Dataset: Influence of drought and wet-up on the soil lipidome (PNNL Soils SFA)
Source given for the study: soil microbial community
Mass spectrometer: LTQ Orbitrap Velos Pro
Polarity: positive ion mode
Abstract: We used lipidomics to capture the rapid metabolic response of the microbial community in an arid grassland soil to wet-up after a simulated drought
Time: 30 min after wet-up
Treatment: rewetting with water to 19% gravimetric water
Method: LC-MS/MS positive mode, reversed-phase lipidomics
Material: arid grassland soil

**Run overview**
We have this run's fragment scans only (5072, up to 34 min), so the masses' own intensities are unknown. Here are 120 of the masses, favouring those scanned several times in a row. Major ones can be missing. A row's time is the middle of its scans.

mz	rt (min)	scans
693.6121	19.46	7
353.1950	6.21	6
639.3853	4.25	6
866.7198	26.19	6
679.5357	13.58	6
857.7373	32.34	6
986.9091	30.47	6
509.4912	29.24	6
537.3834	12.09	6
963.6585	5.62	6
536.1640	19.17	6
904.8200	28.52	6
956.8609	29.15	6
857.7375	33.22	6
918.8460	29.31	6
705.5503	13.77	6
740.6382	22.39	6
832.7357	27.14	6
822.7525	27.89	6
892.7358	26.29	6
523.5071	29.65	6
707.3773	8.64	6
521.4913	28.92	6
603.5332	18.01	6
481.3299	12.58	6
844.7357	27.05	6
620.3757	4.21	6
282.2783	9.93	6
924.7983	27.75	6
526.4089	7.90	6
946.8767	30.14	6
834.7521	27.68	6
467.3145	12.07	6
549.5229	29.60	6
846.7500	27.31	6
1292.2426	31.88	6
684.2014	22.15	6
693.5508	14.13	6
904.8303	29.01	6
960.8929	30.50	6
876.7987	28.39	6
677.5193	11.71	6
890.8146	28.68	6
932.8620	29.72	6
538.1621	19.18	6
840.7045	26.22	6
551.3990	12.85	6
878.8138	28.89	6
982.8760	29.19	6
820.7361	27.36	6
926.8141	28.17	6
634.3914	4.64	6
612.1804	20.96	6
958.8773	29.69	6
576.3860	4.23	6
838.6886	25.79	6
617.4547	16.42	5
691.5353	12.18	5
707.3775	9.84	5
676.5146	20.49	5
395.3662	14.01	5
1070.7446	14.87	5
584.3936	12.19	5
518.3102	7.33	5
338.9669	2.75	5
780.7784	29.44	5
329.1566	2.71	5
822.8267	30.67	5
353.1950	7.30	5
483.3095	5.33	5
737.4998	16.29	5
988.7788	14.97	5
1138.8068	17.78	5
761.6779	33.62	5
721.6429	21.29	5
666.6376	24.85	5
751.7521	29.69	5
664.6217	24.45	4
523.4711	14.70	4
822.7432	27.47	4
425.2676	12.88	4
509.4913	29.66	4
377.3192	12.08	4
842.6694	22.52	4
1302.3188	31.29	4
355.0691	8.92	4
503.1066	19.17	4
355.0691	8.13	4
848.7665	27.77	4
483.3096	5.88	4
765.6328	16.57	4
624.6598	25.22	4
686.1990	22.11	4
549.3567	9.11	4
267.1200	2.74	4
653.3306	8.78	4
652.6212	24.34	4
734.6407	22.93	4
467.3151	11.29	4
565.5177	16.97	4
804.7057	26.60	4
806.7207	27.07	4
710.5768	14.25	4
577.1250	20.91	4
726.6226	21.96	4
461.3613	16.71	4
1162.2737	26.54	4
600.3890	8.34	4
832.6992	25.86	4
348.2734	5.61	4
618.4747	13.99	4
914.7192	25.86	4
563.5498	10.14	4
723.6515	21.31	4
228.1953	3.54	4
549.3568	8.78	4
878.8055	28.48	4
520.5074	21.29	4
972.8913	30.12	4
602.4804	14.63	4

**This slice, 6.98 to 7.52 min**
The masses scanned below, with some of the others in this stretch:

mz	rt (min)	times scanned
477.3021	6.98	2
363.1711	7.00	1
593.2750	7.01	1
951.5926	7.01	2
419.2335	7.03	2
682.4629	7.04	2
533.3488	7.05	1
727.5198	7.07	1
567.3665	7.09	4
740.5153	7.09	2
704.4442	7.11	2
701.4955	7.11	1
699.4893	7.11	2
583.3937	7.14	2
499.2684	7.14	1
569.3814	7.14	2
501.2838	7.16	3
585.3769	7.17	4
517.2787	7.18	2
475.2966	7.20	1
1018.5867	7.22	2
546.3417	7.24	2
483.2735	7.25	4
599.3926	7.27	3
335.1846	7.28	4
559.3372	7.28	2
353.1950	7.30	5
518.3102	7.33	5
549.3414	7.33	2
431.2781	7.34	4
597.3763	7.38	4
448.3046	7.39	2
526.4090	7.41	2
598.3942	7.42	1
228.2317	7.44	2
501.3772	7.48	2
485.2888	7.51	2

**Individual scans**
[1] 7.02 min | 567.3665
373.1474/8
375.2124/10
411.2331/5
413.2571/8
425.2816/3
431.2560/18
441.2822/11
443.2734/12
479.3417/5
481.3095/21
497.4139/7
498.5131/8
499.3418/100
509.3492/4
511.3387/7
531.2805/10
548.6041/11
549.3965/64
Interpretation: Ion C35H51O6+, likely [M+H]+ of C35H50O6; structure open. This scan alone may not settle the call.
Annotated peaks: m/z 481.3095 C34H41O2+; m/z 499.3418 C31H47O5+ (loss of C4H4O); m/z 511.3387 C32H47O5+ (loss of C3H4O)

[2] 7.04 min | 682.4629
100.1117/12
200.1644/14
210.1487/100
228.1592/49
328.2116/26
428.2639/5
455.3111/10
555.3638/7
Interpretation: Enniatin A, C36H63N3O9, [M+H]+, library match (level 2). SMILES CCC(C)C1C(=O)OC(C(C)C)C(=O)N(C)C(C(C)CC)C(=O)OC(C(C)C)C(=O)N(C)C(C(C)CC)C(=O)OC(C(C)C)C(=O)N1C Isomers are not excluded.
Annotated peaks: m/z 100.1117 C6H14N+; m/z 200.1644 C11H22NO2+; m/z 210.1487 C12H20NO2+; m/z 228.1592 C12H22NO3+; m/z 328.2116 C17H30NO5+; m/z 428.2639 C22H38NO7+; m/z 455.3111 C24H43N2O6+; m/z 555.3638 C29H51N2O8+ (loss of C7H13NO)

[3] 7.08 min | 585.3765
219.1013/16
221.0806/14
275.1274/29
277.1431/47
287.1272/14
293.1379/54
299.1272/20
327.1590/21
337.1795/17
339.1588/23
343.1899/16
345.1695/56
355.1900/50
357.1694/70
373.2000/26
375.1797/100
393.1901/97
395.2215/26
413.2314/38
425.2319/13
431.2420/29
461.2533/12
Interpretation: Ion C35H53O7+, likely [M+H]+ of C35H52O7; structure open.
Annotated peaks: m/z 219.1013 C13H15O3+; m/z 221.0806 C12H13O4+; m/z 275.1274 C16H19O4+; m/z 277.1431 C16H21O4+; m/z 287.1272 C17H19O4+; m/z 293.1379 C16H21O5+; m/z 299.1272 C18H19O4+; m/z 327.1590 C20H23O4+; m/z 337.1795 C22H25O3+; m/z 339.1588 C21H23O4+; m/z 343.1899 C21H27O4+; m/z 345.1695 C20H25O5+; m/z 355.1900 C22H27O4+; m/z 357.1694 C21H25O5+; m/z 373.2000 C22H29O5+; m/z 375.1797 C21H27O6+; m/z 393.1901 C21H29O7+ (loss of C14H24); m/z 395.2215 C25H31O4+ (loss of C10H22O3); m/z 413.2314 C25H33O5+ (loss of C10H20O2); m/z 425.2319 C26H33O5+ (loss of C9H20O2); m/z 431.2420 C25H35O6+ (loss of C10H18O); m/z 461.2533 C26H37O7+ (loss of C9H16)

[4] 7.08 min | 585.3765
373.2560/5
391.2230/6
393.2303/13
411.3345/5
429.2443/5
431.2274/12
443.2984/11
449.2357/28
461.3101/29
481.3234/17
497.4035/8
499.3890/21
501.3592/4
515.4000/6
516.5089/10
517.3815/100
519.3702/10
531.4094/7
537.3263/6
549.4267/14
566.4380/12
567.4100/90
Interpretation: The ion is C35H53O7+. This scan alone may not settle the call. Some main peaks are unassigned, so the spectrum may be mixed.

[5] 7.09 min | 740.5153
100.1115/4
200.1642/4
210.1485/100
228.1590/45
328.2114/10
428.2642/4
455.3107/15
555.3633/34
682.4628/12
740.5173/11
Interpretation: Ion formula probably C38H70N5O9+. This ion alone may not settle the call.
Annotated peaks: m/z 200.1642 C11H22NO2+; m/z 210.1485 C12H20NO2+; m/z 228.1590 C12H22NO3+; m/z 428.2642 C22H38NO7+; m/z 455.3107 C24H43N2O6+; m/z 555.3633 C29H51N2O8+ (loss of C9H19N3O); m/z 682.4628 C36H64N3O9+ (loss of C2H6N2); m/z 740.5173 C38H70N5O9+ precursor

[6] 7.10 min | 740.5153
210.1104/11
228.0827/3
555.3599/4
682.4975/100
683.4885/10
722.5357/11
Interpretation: The ion is C38H70N5O9+. This ion alone may not settle the call.
Annotated peaks: m/z 210.1104 C9H14N4O2+•; m/z 682.4975 C37H68N3O8+ (loss of CH2N2O)

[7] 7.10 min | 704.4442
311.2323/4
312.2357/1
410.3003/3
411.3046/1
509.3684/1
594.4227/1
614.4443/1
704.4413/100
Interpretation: Appears at about the same time as scan 2, and together they fit one molecule, C36H63N3O9, as [M+H]+ there and [M+Na]+ here. [M+Na]+ of C36H63N3O9; a weak lead is Enniatin A, CCC(C)C1C(=O)OC(C(C)C)C(=O)N(C)C(C(C)CC)C(=O)OC(C(C)C)C(=O)N(C)C(C(C)CC)C(=O)OC(C(C)C)C(=O)N1C or something close to it. This ion alone may not settle the call.
Annotated peaks: m/z 594.4227 C34H57N3NaO4+ (loss of C2H6O5); m/z 704.4413 C36H63N3NaO9+ precursor

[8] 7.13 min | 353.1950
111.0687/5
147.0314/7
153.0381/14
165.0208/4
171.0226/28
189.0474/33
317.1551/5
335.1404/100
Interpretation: The ion is C19H29O6+. This scan alone may not settle the call. Some main peaks are unassigned, so the spectrum may be mixed.

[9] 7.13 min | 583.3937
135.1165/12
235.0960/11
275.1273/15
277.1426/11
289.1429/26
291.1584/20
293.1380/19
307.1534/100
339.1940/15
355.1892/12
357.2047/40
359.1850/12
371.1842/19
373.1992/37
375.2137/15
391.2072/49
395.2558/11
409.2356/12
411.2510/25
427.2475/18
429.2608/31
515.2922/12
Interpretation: By mass alone: 135.1165 C10H15+.

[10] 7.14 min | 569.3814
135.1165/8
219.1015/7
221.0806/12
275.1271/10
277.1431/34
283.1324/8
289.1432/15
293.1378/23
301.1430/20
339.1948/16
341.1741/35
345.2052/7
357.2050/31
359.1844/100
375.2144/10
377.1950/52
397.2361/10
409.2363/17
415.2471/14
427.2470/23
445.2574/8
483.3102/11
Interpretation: Ion C35H53O6+, likely [M+H]+ of C35H52O6; structure open.
Annotated peaks: m/z 135.1165 C10H15+; m/z 219.1015 C13H15O3+; m/z 221.0806 C12H13O4+; m/z 275.1271 C16H19O4+; m/z 277.1431 C16H21O4+; m/z 283.1324 C18H19O3+; m/z 289.1432 C17H21O4+; m/z 293.1378 C16H21O5+; m/z 301.1430 C18H21O4+; m/z 339.1948 C22H27O3+; m/z 341.1741 C21H25O4+; m/z 345.2052 C21H29O4+; m/z 357.2050 C22H29O4+; m/z 359.1844 C21H27O5+; m/z 375.2144 C22H31O5+ (loss of C13H22O); m/z 377.1950 C21H29O6+ (loss of C14H24); m/z 397.2361 C25H33O4+ (loss of C10H20O2); m/z 409.2363 C26H33O4+ (loss of C9H20O2); m/z 415.2471 C25H35O5+ (loss of C10H18O); m/z 427.2470 C26H35O5+ (loss of C9H18O); m/z 445.2574 C26H37O6+ (loss of C9H16); m/z 483.3102 C30H43O5+ (loss of C5H10O)

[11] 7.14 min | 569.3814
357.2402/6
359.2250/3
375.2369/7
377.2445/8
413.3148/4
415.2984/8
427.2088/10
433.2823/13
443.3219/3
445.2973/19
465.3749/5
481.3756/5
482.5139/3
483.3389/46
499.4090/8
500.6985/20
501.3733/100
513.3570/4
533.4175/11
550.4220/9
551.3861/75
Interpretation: The ion is C35H53O6+. This scan alone may not settle the call. Some main peaks are unassigned, so the spectrum may be mixed.

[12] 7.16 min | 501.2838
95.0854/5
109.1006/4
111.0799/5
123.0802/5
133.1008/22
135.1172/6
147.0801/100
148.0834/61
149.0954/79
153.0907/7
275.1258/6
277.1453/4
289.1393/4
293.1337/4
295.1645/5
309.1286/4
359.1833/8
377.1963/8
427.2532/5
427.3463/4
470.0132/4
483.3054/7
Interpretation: Ion C29H41O7+, likely [M+H]+ of C29H40O7; structure open.
Annotated peaks: m/z 95.0854 C7H11+; m/z 109.1006 C8H13+; m/z 111.0799 C7H11O+; m/z 123.0802 C8H11O+; m/z 133.1008 C10H13+; m/z 135.1172 C10H15+; m/z 147.0801 C10H11O+; m/z 149.0954 C10H13O+; m/z 153.0907 C9H13O2+; m/z 275.1258 C16H19O4+; m/z 359.1833 C21H27O5+ (loss of C8H14O2); m/z 377.1963 C21H29O6+ (loss of C8H12O)

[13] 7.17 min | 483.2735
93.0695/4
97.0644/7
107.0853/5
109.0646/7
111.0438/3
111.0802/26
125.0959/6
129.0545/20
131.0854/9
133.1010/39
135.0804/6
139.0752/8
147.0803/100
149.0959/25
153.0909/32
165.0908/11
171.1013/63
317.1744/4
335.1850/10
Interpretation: Ion formula probably C29H39O6+.
Annotated peaks: m/z 93.0695 C7H9+; m/z 97.0644 C6H9O+; m/z 107.0853 C8H11+; m/z 109.0646 C7H9O+; m/z 111.0802 C7H11O+; m/z 125.0959 C8H13O+; m/z 129.0545 C6H9O3+; m/z 131.0854 C10H11+; m/z 133.1010 C10H13+; m/z 135.0804 C9H11O+; m/z 139.0752 C8H11O2+; m/z 147.0803 C10H11O+; m/z 149.0959 C10H13O+; m/z 153.0909 C9H13O2+; m/z 165.0908 C10H13O2+; m/z 171.1013 C9H15O3+; m/z 317.1744 C19H25O4+ (loss of C10H14O2); m/z 335.1850 C19H27O5+ (loss of C10H12O)
Possible structures for C29H38O6 [M+H]+ (probability): 0.11 C=CCC1OC(c2ccc(CCC)cc2)OC2C(C(O)CO)OC(c3ccc(CCC)cc3)OC12; 0.89 something else

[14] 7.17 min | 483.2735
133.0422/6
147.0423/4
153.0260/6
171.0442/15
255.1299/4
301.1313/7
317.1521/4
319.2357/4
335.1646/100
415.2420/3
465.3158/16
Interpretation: Ion formula probably C29H39O6+. This ion alone may not settle the call.
Annotated peaks: m/z 171.0442 C11H7O2+; m/z 335.1646 C22H23O3+ (loss of C7H16O3)

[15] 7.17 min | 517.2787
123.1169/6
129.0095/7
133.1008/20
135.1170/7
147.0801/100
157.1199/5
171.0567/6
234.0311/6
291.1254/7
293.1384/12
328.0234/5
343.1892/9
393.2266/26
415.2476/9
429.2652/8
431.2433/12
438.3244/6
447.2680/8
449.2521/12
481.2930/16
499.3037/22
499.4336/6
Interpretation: Ion formula probably C29H41O8+.
Annotated peaks: m/z 123.1169 C9H15+; m/z 133.1008 C10H13+; m/z 135.1170 C10H15+; m/z 147.0801 C10H11O+; m/z 293.1384 C16H21O5+; m/z 343.1892 C21H27O4+ (loss of C8H14O4); m/z 393.2266 C22H33O6+ (loss of C7H8O2); m/z 415.2476 C25H35O5+ (loss of C4H6O3); m/z 431.2433 C25H35O6+ (loss of C4H6O2); m/z 449.2521 C25H37O7+ (loss of C4H4O)

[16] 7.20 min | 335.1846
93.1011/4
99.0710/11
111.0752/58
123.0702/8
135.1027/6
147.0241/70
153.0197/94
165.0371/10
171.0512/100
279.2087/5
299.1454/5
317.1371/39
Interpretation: The ion is C19H27O5+. This ion alone may not settle the call. Some main peaks are unassigned, so the spectrum may be mixed.

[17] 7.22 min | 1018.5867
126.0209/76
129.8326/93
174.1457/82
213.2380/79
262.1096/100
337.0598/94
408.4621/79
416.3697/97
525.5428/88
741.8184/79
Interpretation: Ion formula probably C58H84NO14+. This ion alone may not settle the call.

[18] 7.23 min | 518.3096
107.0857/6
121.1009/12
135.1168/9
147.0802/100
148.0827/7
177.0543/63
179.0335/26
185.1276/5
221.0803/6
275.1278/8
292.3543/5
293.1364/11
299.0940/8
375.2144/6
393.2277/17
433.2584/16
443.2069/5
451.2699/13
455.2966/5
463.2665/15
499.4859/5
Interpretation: Candidate ion formulas, none certain: C29H44NO7+ 0.73. Assuming C29H44NO7+: peaks explained: 463.2665 C26H39O7+, 433.2584 C25H37O6+, 393.2277 C22H33O6+, 375.2144 C22H31O5+, 293.1364 C16H21O5+, 275.1278 C16H19O4+, 221.0803 C12H13O4+, 179.0335 C9H7O4+, 177.0543 C10H9O3+, 147.0802 C10H11O+, 135.1168 C10H15+, 121.1009 C9H13+, 107.0857 C8H11+.

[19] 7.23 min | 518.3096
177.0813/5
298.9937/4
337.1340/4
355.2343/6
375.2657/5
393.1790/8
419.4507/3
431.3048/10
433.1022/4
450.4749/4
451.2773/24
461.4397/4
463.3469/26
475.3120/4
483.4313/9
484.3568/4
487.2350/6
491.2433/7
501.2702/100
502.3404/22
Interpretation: Ion formula probably C29H44NO7+. This ion alone may not settle the call.

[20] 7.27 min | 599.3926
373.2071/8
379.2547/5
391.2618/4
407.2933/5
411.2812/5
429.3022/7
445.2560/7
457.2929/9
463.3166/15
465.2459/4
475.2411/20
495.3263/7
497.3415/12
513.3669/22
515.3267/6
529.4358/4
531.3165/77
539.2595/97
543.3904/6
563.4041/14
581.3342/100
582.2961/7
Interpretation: Ion formula probably C36H55O7+. This scan alone may not settle the call. Some main peaks are unassigned, so the spectrum may be mixed.

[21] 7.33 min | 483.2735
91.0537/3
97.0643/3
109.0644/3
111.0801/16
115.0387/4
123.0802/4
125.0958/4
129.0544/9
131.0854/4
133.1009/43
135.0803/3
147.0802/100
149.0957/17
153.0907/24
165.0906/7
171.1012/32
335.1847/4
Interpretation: Ion formula probably C29H39O6+.
Annotated peaks: m/z 111.0801 C7H11O+; m/z 115.0387 C5H7O3+; m/z 129.0544 C6H9O3+; m/z 131.0854 C10H11+; m/z 133.1009 C10H13+; m/z 147.0802 C10H11O+; m/z 149.0957 C10H13O+; m/z 153.0907 C9H13O2+; m/z 165.0906 C10H13O2+; m/z 171.1012 C9H15O3+; m/z 335.1847 C19H27O5+ (loss of C10H12O)
Possible structures for C29H38O6 [M+H]+ (probability): 0.11 C=CCC1OC(c2ccc(CCC)cc2)OC2C(C(O)CO)OC(c3ccc(CCC)cc3)OC12; 0.89 something else

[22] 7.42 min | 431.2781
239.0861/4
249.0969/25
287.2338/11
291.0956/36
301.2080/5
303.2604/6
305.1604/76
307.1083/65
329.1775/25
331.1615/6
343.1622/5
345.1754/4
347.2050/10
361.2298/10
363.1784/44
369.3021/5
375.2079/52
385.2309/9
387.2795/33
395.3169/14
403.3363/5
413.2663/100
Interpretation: Ion formula probably C26H39O5+. Some main peaks are unassigned, so the spectrum may be mixed.

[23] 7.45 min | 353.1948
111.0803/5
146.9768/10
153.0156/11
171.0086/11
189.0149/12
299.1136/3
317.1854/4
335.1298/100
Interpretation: The ion is C19H29O6+. This scan alone may not settle the call. Some main peaks are unassigned, so the spectrum may be mixed.

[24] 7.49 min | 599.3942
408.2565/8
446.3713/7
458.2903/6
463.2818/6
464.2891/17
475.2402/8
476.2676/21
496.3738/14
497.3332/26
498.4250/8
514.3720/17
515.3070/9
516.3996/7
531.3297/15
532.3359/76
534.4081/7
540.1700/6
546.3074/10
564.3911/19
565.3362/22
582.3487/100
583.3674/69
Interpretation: Ion formula probably C36H55O7+. This scan alone may not settle the call. Some main peaks are unassigned, so the spectrum may be mixed.

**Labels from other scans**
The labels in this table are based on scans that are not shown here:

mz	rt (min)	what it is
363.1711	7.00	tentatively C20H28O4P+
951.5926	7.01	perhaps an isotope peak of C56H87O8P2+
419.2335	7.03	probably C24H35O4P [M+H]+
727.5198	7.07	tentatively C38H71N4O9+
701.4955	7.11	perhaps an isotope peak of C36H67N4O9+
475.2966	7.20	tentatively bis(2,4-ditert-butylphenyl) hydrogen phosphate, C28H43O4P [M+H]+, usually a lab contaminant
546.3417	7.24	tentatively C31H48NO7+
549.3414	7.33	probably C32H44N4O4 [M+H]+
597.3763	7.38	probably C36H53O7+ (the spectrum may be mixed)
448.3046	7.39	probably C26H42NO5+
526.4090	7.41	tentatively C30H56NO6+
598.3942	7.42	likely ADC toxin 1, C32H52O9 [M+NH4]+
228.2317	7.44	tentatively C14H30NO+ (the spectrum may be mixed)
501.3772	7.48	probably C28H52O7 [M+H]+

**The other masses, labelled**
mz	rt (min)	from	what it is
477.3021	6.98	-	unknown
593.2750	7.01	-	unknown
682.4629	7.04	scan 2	putatively Enniatin A or an isomer, C36H63N3O9 [M+H]+
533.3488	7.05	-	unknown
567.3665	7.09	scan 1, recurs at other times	probably C35H50O6 [M+H]+ (perhaps background, or a peak's tail)
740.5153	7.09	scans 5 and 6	tentatively C38H70N5O9+
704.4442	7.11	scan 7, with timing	probably [M+Na]+ of the molecule that gives 682.4629 (putatively Enniatin A or an isomer)
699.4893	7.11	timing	probably [M+NH4]+ of the molecule that gives 682.4629 (putatively Enniatin A or an isomer)
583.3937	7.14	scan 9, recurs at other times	unknown (perhaps background, or a peak's tail)
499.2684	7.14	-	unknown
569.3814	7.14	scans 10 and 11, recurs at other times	probably C35H52O6 [M+H]+ (perhaps background, or a peak's tail)
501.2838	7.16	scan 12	probably C29H40O7 [M+H]+
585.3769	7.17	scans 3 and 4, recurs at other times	probably C35H52O7 [M+H]+ (perhaps background, or a peak's tail)
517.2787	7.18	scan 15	tentatively C29H41O8+
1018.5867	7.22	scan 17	tentatively C58H84NO14+
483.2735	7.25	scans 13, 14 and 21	tentatively C29H39O6+
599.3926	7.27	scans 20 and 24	tentatively C36H55O7+ (the spectrum may be mixed)
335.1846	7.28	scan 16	probably C19H27O5+ (the spectrum may be mixed)
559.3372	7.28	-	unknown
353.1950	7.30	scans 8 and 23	probably C19H29O6+ (the spectrum may be mixed)
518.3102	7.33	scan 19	tentatively C29H44NO7+
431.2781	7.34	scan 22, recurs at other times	tentatively C26H39O5+ (the spectrum may be mixed) (perhaps background, or a peak's tail)
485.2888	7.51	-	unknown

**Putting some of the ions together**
- At 7.04 min, 3 masses probably come from one molecule, putatively Enniatin A or an isomer (C36H63N3O9): 682.4629 [M+H]+, 704.4442 [M+Na]+ and 699.4893 [M+NH4]+.